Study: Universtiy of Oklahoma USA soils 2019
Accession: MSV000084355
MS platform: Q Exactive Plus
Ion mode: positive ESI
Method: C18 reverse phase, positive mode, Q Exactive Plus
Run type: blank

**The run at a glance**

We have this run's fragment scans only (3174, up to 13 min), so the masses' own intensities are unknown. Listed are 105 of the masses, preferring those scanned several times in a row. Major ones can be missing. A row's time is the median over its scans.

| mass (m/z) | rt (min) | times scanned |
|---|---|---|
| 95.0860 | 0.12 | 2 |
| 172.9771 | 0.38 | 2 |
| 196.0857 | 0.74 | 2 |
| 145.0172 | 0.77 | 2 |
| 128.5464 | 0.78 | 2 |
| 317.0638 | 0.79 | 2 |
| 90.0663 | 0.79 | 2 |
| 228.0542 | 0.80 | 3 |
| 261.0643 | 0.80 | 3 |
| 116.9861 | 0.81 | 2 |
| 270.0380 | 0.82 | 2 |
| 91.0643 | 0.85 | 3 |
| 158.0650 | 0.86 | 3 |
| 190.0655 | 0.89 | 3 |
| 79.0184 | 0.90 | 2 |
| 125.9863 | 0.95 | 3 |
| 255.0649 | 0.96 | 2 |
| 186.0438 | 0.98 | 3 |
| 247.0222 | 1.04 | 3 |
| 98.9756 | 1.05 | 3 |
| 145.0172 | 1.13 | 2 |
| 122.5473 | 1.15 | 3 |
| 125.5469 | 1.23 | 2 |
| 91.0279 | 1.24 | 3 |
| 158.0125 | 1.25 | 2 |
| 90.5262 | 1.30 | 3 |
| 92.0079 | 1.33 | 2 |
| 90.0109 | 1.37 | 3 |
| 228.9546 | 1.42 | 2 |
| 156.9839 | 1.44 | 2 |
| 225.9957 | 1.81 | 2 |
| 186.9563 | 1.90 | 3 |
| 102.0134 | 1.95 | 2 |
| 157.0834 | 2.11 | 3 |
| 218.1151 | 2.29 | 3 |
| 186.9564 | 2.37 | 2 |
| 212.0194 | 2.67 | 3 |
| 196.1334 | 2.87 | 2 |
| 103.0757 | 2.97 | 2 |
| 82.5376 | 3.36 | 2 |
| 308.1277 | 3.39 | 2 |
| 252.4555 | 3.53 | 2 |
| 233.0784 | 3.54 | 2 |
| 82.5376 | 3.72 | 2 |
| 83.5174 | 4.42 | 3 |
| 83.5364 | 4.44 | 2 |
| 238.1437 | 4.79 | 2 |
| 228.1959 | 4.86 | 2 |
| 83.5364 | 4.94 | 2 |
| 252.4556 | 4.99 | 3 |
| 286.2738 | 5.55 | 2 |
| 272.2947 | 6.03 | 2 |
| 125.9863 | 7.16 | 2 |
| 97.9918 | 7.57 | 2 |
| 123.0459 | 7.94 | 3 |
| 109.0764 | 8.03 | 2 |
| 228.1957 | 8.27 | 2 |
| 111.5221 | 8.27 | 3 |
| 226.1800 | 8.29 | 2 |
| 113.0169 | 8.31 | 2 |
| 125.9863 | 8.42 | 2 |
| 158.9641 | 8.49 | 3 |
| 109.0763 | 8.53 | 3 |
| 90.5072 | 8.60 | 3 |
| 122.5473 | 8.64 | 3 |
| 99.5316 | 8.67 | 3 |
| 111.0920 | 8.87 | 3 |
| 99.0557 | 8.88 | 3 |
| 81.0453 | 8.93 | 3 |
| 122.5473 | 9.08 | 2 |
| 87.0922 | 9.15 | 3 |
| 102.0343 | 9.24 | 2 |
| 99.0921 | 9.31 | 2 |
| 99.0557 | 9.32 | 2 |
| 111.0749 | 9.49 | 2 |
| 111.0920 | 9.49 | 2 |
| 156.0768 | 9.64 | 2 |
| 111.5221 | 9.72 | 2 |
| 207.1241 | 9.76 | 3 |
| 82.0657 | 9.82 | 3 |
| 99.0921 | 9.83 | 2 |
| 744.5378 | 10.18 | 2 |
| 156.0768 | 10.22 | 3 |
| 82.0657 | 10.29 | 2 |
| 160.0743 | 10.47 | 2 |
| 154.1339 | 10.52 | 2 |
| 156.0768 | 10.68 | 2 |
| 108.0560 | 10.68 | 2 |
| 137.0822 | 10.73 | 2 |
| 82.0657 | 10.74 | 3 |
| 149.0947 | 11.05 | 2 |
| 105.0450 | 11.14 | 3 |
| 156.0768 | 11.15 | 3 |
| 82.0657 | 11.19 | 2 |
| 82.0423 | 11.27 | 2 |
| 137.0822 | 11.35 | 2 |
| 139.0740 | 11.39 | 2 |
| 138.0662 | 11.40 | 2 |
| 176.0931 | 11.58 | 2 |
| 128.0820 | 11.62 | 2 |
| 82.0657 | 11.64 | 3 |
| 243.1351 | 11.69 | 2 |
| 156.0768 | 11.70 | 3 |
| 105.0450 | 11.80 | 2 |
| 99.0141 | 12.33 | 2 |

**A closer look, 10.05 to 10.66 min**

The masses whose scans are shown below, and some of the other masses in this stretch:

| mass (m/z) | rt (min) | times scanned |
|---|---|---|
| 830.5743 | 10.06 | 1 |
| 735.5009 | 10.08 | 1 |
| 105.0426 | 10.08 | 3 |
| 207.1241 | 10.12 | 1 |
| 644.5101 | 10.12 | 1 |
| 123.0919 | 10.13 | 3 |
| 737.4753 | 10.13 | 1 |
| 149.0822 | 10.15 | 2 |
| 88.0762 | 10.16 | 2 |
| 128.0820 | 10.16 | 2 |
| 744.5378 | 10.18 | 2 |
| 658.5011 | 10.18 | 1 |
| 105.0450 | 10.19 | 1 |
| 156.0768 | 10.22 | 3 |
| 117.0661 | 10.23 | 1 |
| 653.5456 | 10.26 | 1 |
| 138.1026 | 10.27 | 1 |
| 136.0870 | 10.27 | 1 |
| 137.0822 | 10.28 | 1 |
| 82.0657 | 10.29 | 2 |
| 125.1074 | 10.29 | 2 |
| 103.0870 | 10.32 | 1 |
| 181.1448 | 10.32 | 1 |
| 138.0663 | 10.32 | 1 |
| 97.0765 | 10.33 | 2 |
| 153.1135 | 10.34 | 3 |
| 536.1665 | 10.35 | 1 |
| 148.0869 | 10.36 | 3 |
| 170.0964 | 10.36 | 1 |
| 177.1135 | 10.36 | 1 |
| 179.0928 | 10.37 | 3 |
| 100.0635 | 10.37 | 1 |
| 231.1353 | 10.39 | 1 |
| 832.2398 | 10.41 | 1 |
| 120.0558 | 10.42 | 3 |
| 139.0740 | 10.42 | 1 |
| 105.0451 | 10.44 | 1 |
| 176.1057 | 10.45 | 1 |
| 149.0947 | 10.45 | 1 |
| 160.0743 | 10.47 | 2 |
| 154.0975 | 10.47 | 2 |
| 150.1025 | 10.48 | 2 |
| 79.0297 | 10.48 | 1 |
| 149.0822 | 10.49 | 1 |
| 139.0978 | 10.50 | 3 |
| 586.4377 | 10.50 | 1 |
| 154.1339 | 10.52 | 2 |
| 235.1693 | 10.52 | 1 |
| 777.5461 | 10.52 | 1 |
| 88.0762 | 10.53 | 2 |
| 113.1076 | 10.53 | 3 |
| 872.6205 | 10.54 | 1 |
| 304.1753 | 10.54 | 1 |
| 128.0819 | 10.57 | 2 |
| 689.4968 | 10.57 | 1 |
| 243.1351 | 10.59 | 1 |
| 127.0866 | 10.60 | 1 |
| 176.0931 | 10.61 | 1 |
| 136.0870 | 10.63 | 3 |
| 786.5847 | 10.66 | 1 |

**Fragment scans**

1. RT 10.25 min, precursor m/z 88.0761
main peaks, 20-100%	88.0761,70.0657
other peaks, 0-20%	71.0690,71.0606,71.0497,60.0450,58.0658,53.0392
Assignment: C4H10NO+; most likely C4H9NO as [M+H]+. No structure assigned.
Annotated peaks:
- 88.0761 C4H10NO+ precursor
- 71.0497 C4H7O+ (NH3 lost)
- 70.0657 C4H8N+ (H2O lost)
- 60.0450 C2H6NO+ (C2H4 lost)
- 58.0658 C3H8N+ (CH2O lost)
Possible structures for C4H9NO [M+H]+ (probability):
- 9% 2-(1-Aziridinyl)ethanol, OCCN1CC1
- 4% pyrrolidin-3-ol, OC1CCNC1
- 87% other

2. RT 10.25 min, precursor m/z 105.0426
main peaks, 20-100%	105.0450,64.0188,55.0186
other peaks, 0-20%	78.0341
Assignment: Composition C6H5N2+; not identified further.
Annotated peaks:
- 105.0450 C6H5N2+ precursor
- 64.0188 C4H2N+ (C2H3N lost)

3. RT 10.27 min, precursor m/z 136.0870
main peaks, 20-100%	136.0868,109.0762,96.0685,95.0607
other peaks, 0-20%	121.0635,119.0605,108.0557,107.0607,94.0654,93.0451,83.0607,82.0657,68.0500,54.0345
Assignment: Composition C7H10N3+; not identified further.
Annotated peaks:
- 136.0868 C7H10N3+ precursor
- 119.0605 C7H7N2+ (NH3 lost)
- 109.0762 C6H9N2+ (HCN lost)
- 108.0557 C5H6N3+ (C2H4 lost)
- 107.0607 C6H7N2+ (CH3N lost)
- 95.0607 C5H7N2+ (C2H3N lost)
- 94.0654 C6H8N+ (CH2N2 lost)
- 93.0451 C5H5N2+ (C2H5N lost)
- 83.0607 C4H7N2+ (C3H3N lost)
- 82.0657 C5H8N+ (C2H2N2 lost)
- 68.0500 C4H6N+ (C3H4N2 lost)
- 54.0345 C3H4N+ (C4H6N2 lost)

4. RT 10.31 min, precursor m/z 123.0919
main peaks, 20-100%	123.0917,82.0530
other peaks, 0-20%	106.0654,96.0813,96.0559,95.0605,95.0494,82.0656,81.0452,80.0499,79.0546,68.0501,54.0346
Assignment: Composition C7H11N2+; not identified further.
Annotated peaks:
- 123.0917 C7H11N2+ precursor
- 96.0813 C6H10N+ (HCN lost)
- 95.0605 C5H7N2+ (C2H4 lost)
- 82.0656 C5H8N+ (C2H3N lost)
- 81.0452 C4H5N2+ (C3H6 lost)
- 80.0499 C5H6N+ (C2H5N lost)
- 54.0346 C3H4N+ (C4H7N lost)

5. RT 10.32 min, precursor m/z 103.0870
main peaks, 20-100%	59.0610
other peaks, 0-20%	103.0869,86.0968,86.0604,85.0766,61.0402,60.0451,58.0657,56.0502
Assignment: C4H11N2O+; most likely C4H10N2O as [M+H]+. No structure assigned.
Annotated peaks:
- 103.0869 C4H11N2O+ precursor
- 60.0451 C2H6NO+ (C2H5N lost)
- 59.0610 C2H7N2+ (C2H4O lost)

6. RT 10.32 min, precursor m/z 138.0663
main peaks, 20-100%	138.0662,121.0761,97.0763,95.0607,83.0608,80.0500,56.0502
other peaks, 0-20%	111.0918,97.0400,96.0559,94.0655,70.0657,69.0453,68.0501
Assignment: Composition C6H8N3O+; not identified further.
Annotated peaks:
- 138.0662 C6H8N3O+ precursor
- 97.0400 C4H5N2O+ (C2H3N lost)
- 96.0559 C4H6N3+ (C2H2O lost)
- 95.0607 C5H7N2+ (HNCO lost)
- 83.0608 C4H7N2+ (C2HNO lost)
- 80.0500 C5H6N+ (CH2N2O lost)
- 70.0657 C4H8N+ (C2N2O lost)
- 69.0453 C3H5N2+ (C3H3NO lost)
- 68.0501 C4H6N+ (C2H2N2O lost)
- 56.0502 C3H6N+ (C3H2N2O lost)

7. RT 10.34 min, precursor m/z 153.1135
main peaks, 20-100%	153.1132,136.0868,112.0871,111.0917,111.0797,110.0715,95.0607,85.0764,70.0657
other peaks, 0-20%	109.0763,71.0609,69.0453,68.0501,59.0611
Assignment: Composition C7H13N4+; not identified further.
Annotated peaks:
- 153.1132 C7H13N4+ precursor
- 136.0868 C7H10N3+ (NH3 lost)
- 112.0871 C5H10N3+ (C2H3N lost)
- 111.0917 C6H11N2+ (CH2N2 lost)
- 110.0715 C5H8N3+ (C2H5N lost)
- 109.0763 C6H9N2+ (CH4N2 lost)
- 95.0607 C5H7N2+ (C2H6N2 lost)
- 85.0764 C4H9N2+ (C3H4N2 lost)
- 71.0609 C3H7N2+ (C4H6N2 lost)
- 70.0657 C4H8N+ (C3H5N3 lost)
- 69.0453 C3H5N2+ (C4H8N2 lost)
- 68.0501 C4H6N+ (C3H7N3 lost)
- 59.0611 C2H7N2+ (C5H6N2 lost)

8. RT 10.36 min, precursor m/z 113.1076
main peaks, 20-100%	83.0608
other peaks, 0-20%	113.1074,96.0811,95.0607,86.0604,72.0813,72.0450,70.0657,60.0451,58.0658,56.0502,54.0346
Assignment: Composition C6H13N2+; not identified further.
Annotated peaks:
- 113.1074 C6H13N2+ precursor
- 96.0811 C6H10N+ (NH3 lost)
- 83.0608 C4H7N2+ (C2H6 lost)
- 70.0657 C4H8N+ (C2H5N lost)
- 54.0346 C3H4N+ (C3H9N lost)

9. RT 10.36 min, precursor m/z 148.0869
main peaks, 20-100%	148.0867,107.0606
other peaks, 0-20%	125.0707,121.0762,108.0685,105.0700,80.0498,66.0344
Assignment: Composition C8H10N3+; not identified further.
Annotated peaks:
- 148.0867 C8H10N3+ precursor
- 121.0762 C7H9N2+ (HCN lost)
- 108.0685 C6H8N2+•
- 107.0606 C6H7N2+ (C2H3N lost)
- 80.0498 C5H6N+ (C3H4N2 lost)
- 66.0344 C4H4N+ (C4H6N2 lost)

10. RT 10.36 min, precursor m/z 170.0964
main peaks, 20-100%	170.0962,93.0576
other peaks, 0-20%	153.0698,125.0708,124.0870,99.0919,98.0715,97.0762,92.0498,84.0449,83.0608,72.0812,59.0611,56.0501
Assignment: Composition C12H12N+; not identified further.
Annotated peaks:
- 170.0962 C12H12N+ precursor
- 153.0698 C12H9+ (NH3 lost)
- 93.0576 C6H7N+•
- 92.0498 C6H6N+ (C6H6 lost)
- 56.0501 C3H6N+

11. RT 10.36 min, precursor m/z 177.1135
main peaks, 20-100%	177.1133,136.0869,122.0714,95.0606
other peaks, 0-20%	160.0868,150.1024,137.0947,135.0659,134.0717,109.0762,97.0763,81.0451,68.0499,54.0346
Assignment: Composition C9H13N4+; not identified further.
Annotated peaks:
- 177.1133 C9H13N4+ precursor
- 160.0868 C9H10N3+ (NH3 lost)
- 150.1024 C8H12N3+ (HCN lost)
- 137.0947 C7H11N3+•
- 136.0869 C7H10N3+ (C2H3N lost)
- 135.0659 C6H7N4+ (C3H6 lost)
- 134.0717 C7H8N3+ (C2H5N lost)
- 122.0714 C6H8N3+ (C3H5N lost)
- 109.0762 C6H9N2+ (C3H4N2 lost)
- 97.0763 C5H9N2+ (C4H4N2 lost)
- 95.0606 C5H7N2+ (C4H6N2 lost)
- 81.0451 C4H5N2+ (C5H8N2 lost)
- 68.0499 C4H6N+
- 54.0346 C3H4N+

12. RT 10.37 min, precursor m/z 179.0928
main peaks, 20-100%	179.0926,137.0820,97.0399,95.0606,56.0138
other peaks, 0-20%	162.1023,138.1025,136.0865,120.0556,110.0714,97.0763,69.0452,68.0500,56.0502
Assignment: Composition C8H11N4O+; not identified further.
Annotated peaks:
- 179.0926 C8H11N4O+ precursor
- 137.0820 C6H9N4+ (C2H2O lost)
- 136.0865 C7H10N3+ (HNCO lost)
- 120.0556 C6H6N3+ (C2H5NO lost)
- 110.0714 C5H8N3+ (C3H3NO lost)
- 97.0763 C5H9N2+ (C3H2N2O lost)
- 97.0399 C4H5N2O+ (C4H6N2 lost)
- 95.0606 C5H7N2+ (C3H4N2O lost)
- 69.0452 C3H5N2+
- 68.0500 C4H6N+
- 56.0502 C3H6N+
- 56.0138 C2H2NO+
Possible structures for C8H10N4O [M+H]+ (probability):
- 15% 5-methyl-3-[(5-methylpyrazol-1-yl)methyl]-1,2,4-oxadiazole, Cc1nc(Cn2nccc2C)no1
- 5% 5-methyl-3-[(3-methylpyrazol-1-yl)methyl]-1,2,4-oxadiazole, Cc1ccn(Cc2noc(C)n2)n1
- 80% other

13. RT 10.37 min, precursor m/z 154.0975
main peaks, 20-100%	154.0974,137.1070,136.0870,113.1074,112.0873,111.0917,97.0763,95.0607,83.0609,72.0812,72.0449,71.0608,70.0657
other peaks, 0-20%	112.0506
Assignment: C7H12N3O+; most likely C7H11N3O as [M+H]+. No structure assigned.
Annotated peaks:
- 154.0974 C7H12N3O+ precursor
- 136.0870 C7H10N3+ (H2O lost)
- 112.0873 C5H10N3+ (C2H2O lost)
- 112.0506 C4H6N3O+ (C3H6 lost)
- 111.0917 C6H11N2+ (HNCO lost)
- 97.0763 C5H9N2+ (C2H3NO lost)
- 95.0607 C5H7N2+ (C2H5NO lost)
- 83.0609 C4H7N2+ (C3H5NO lost)
- 72.0812 C4H10N+ (C3H2N2O lost)
- 72.0449 C3H6NO+ (C4H6N2 lost)
- 71.0608 C3H7N2+ (C4H5NO lost)
- 70.0657 C4H8N+ (C3H4N2O lost)
Possible structures for C7H11N3O [M+H]+ (probability):
- 37% N-Acetylhistamine, CC(=O)NCCc1c[nH]cn1
- 63% other

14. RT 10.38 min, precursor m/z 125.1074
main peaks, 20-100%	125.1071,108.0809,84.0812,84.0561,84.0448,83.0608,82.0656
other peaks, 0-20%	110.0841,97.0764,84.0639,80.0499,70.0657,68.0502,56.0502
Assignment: Composition C7H13N2+; not identified further.
Annotated peaks:
- 125.1071 C7H13N2+ precursor
- 108.0809 C7H10N+ (NH3 lost)
- 97.0764 C5H9N2+ (C2H4 lost)
- 84.0812 C5H10N+ (C2H3N lost)
- 83.0608 C4H7N2+ (C3H6 lost)
- 82.0656 C5H8N+ (C2H5N lost)
- 80.0499 C5H6N+ (C2H7N lost)
- 70.0657 C4H8N+ (C3H5N lost)
- 68.0502 C4H6N+ (C3H7N lost)
- 56.0502 C3H6N+ (C4H7N lost)

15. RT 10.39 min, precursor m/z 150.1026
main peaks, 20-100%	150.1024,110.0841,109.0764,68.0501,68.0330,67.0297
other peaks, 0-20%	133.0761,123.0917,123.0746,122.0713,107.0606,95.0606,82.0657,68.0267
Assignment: Composition C8H12N3+; not identified further.
Annotated peaks:
- 150.1024 C8H12N3+ precursor
- 133.0761 C8H9N2+ (NH3 lost)
- 123.0917 C7H11N2+ (HCN lost)
- 122.0713 C6H8N3+ (C2H4 lost)
- 109.0764 C6H9N2+ (C2H3N lost)
- 107.0606 C6H7N2+ (C2H5N lost)
- 95.0606 C5H7N2+ (C3H5N lost)
- 82.0657 C5H8N+ (C3H4N2 lost)
- 68.0501 C4H6N+ (C4H6N2 lost)
- 67.0297 C3H3N2+ (C5H9N lost)

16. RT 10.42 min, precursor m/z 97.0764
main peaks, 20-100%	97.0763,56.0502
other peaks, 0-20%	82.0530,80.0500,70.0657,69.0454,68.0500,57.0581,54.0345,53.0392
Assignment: Composition C5H9N2+; not identified further.
Annotated peaks:
- 97.0763 C5H9N2+ precursor
- 80.0500 C5H6N+ (NH3 lost)
- 70.0657 C4H8N+ (HCN lost)
- 68.0500 C4H6N+ (CH3N lost)
- 56.0502 C3H6N+ (C2H3N lost)
- 54.0345 C3H4N+ (C2H5N lost)

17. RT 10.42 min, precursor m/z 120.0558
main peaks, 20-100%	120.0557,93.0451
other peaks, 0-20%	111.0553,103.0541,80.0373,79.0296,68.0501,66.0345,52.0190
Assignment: Composition C6H6N3+; not identified further.
Annotated peaks:
- 120.0557 C6H6N3+ precursor
- 93.0451 C5H5N2+ (HCN lost)
- 80.0373 C4H4N2+•
- 79.0296 C4H3N2+ (C2H3N lost)
- 66.0345 C4H4N+ (C2H2N2 lost)
- 52.0190 C3H2N+ (C3H4N2 lost)

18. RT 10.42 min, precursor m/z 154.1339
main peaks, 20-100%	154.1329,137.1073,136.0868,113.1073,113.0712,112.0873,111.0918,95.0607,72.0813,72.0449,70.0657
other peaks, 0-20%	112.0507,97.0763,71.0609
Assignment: Composition C8H16N3+; not identified further.
Annotated peaks:
- 154.1329 C8H16N3+ precursor
- 137.1073 C8H13N2+ (NH3 lost)
- 113.1073 C6H13N2+ (C2H3N lost)
- 112.0873 C5H10N3+ (C3H6 lost)
- 111.0918 C6H11N2+ (C2H5N lost)
- 97.0763 C5H9N2+ (C3H7N lost)
- 95.0607 C5H7N2+ (C3H9N lost)
- 72.0813 C4H10N+ (C4H6N2 lost)
- 71.0609 C3H7N2+ (C5H9N lost)
- 70.0657 C4H8N+ (C4H8N2 lost)

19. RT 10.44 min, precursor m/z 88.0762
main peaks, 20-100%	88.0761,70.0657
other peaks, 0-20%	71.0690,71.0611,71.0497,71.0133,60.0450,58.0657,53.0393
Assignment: C4H10NO+; most likely C4H9NO as [M+H]+. No structure assigned.
Annotated peaks:
- 88.0761 C4H10NO+ precursor
- 71.0497 C4H7O+ (NH3 lost)
- 70.0657 C4H8N+ (H2O lost)
- 60.0450 C2H6NO+ (C2H4 lost)
- 58.0657 C3H8N+ (CH2O lost)
Possible structures for C4H9NO [M+H]+ (probability):
- 9% 2-(1-Aziridinyl)ethanol, OCCN1CC1
- 4% pyrrolidin-3-ol, OC1CCNC1
- 87% other

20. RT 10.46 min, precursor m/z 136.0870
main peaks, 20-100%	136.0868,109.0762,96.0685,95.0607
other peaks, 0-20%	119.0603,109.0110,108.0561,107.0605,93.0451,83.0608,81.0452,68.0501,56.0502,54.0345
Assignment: Composition C7H10N3+; not identified further.
Annotated peaks:
- 136.0868 C7H10N3+ precursor
- 119.0603 C7H7N2+ (NH3 lost)
- 109.0762 C6H9N2+ (HCN lost)
- 108.0561 C5H6N3+ (C2H4 lost)
- 107.0605 C6H7N2+ (CH3N lost)
- 95.0607 C5H7N2+ (C2H3N lost)
- 93.0451 C5H5N2+ (C2H5N lost)
- 83.0608 C4H7N2+ (C3H3N lost)
- 81.0452 C4H5N2+ (C3H5N lost)
- 68.0501 C4H6N+ (C3H4N2 lost)
- 56.0502 C3H6N+ (C4H4N2 lost)
- 54.0345 C3H4N+ (C4H6N2 lost)

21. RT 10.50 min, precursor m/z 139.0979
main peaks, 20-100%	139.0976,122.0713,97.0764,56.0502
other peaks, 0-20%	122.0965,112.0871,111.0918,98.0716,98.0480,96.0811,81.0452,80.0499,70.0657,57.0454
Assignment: Composition C6H11N4+; not identified further.
Annotated peaks:
- 139.0976 C6H11N4+ precursor
- 122.0713 C6H8N3+ (NH3 lost)
- 112.0871 C5H10N3+ (HCN lost)
- 98.0716 C4H8N3+ (C2H3N lost)
- 97.0764 C5H9N2+ (CH2N2 lost)
- 81.0452 C4H5N2+ (C2H6N2 lost)
- 80.0499 C5H6N+ (CH5N3 lost)
- 70.0657 C4H8N+ (C2H3N3 lost)
- 57.0454 C2H5N2+ (C4H6N2 lost)
- 56.0502 C3H6N+ (C3H5N3 lost)

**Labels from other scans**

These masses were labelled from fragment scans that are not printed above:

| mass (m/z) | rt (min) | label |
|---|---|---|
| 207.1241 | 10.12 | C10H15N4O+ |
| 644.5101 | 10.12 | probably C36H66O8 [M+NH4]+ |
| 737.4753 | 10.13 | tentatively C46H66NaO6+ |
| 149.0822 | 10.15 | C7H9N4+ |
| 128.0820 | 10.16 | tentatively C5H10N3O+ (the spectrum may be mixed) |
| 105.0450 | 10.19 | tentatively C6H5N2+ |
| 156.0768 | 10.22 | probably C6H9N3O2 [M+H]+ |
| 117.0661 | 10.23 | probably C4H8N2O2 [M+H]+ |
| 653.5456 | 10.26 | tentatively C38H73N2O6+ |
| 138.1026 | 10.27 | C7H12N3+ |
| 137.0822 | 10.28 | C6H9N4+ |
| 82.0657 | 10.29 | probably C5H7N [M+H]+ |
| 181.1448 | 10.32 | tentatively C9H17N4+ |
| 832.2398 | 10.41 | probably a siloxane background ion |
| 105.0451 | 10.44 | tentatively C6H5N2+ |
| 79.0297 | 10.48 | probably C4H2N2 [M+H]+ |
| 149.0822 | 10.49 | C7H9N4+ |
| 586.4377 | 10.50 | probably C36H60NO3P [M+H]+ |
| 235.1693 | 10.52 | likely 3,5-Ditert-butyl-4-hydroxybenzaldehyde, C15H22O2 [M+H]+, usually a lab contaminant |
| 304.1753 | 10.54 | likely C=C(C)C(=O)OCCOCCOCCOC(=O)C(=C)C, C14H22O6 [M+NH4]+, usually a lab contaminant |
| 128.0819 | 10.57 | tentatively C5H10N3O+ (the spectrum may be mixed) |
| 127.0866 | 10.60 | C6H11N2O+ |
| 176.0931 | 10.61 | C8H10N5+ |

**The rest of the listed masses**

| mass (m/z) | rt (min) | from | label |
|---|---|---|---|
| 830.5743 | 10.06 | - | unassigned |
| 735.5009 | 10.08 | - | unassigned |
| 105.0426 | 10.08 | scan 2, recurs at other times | C6H5N2+ (perhaps background, or a peak's tail) |
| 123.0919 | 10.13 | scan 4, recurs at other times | C7H11N2+ (perhaps background, or a peak's tail) |
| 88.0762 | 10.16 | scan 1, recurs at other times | probably C4H9NO [M+H]+ (perhaps background, or a peak's tail) |
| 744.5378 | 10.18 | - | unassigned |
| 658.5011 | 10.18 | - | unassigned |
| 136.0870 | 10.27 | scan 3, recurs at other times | C7H10N3+ (perhaps background, or a peak's tail) |
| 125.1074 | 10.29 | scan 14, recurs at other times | C7H13N2+ (perhaps background, or a peak's tail) |
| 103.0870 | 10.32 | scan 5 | probably C4H10N2O [M+H]+ |
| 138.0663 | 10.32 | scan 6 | C6H8N3O+ |
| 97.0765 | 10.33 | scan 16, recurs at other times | C5H9N2+ (perhaps background, or a peak's tail) |
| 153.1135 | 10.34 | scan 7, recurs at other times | C7H13N4+ (perhaps background, or a peak's tail) |
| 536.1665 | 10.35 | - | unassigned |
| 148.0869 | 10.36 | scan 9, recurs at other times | C8H10N3+ (perhaps background, or a peak's tail) |
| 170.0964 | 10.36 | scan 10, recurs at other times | C12H12N+ (perhaps background, or a peak's tail) |
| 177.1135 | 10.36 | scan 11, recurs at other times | C9H13N4+ (perhaps background, or a peak's tail) |
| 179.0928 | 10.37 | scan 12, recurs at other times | C8H11N4O+ (perhaps background, or a peak's tail) |
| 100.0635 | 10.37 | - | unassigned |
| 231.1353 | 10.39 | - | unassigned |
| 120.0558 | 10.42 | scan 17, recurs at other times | C6H6N3+ (perhaps background, or a peak's tail) |
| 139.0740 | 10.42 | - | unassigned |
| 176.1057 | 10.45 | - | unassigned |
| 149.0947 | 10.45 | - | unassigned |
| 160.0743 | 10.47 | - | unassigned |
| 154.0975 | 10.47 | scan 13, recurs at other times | probably C7H11N3O [M+H]+ (perhaps background, or a peak's tail) |
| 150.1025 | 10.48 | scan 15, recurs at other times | C8H12N3+ (perhaps background, or a peak's tail) |
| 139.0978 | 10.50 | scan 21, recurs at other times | C6H11N4+ (perhaps background, or a peak's tail) |
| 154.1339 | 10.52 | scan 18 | C8H16N3+ |
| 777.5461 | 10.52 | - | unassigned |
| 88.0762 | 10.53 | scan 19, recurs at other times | probably C4H9NO [M+H]+ (perhaps background, or a peak's tail) |
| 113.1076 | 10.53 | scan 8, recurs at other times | C6H13N2+ (perhaps background, or a peak's tail) |
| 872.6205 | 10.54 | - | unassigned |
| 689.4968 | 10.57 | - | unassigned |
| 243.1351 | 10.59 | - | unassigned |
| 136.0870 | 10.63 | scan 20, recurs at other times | C7H10N3+ (perhaps background, or a peak's tail) |
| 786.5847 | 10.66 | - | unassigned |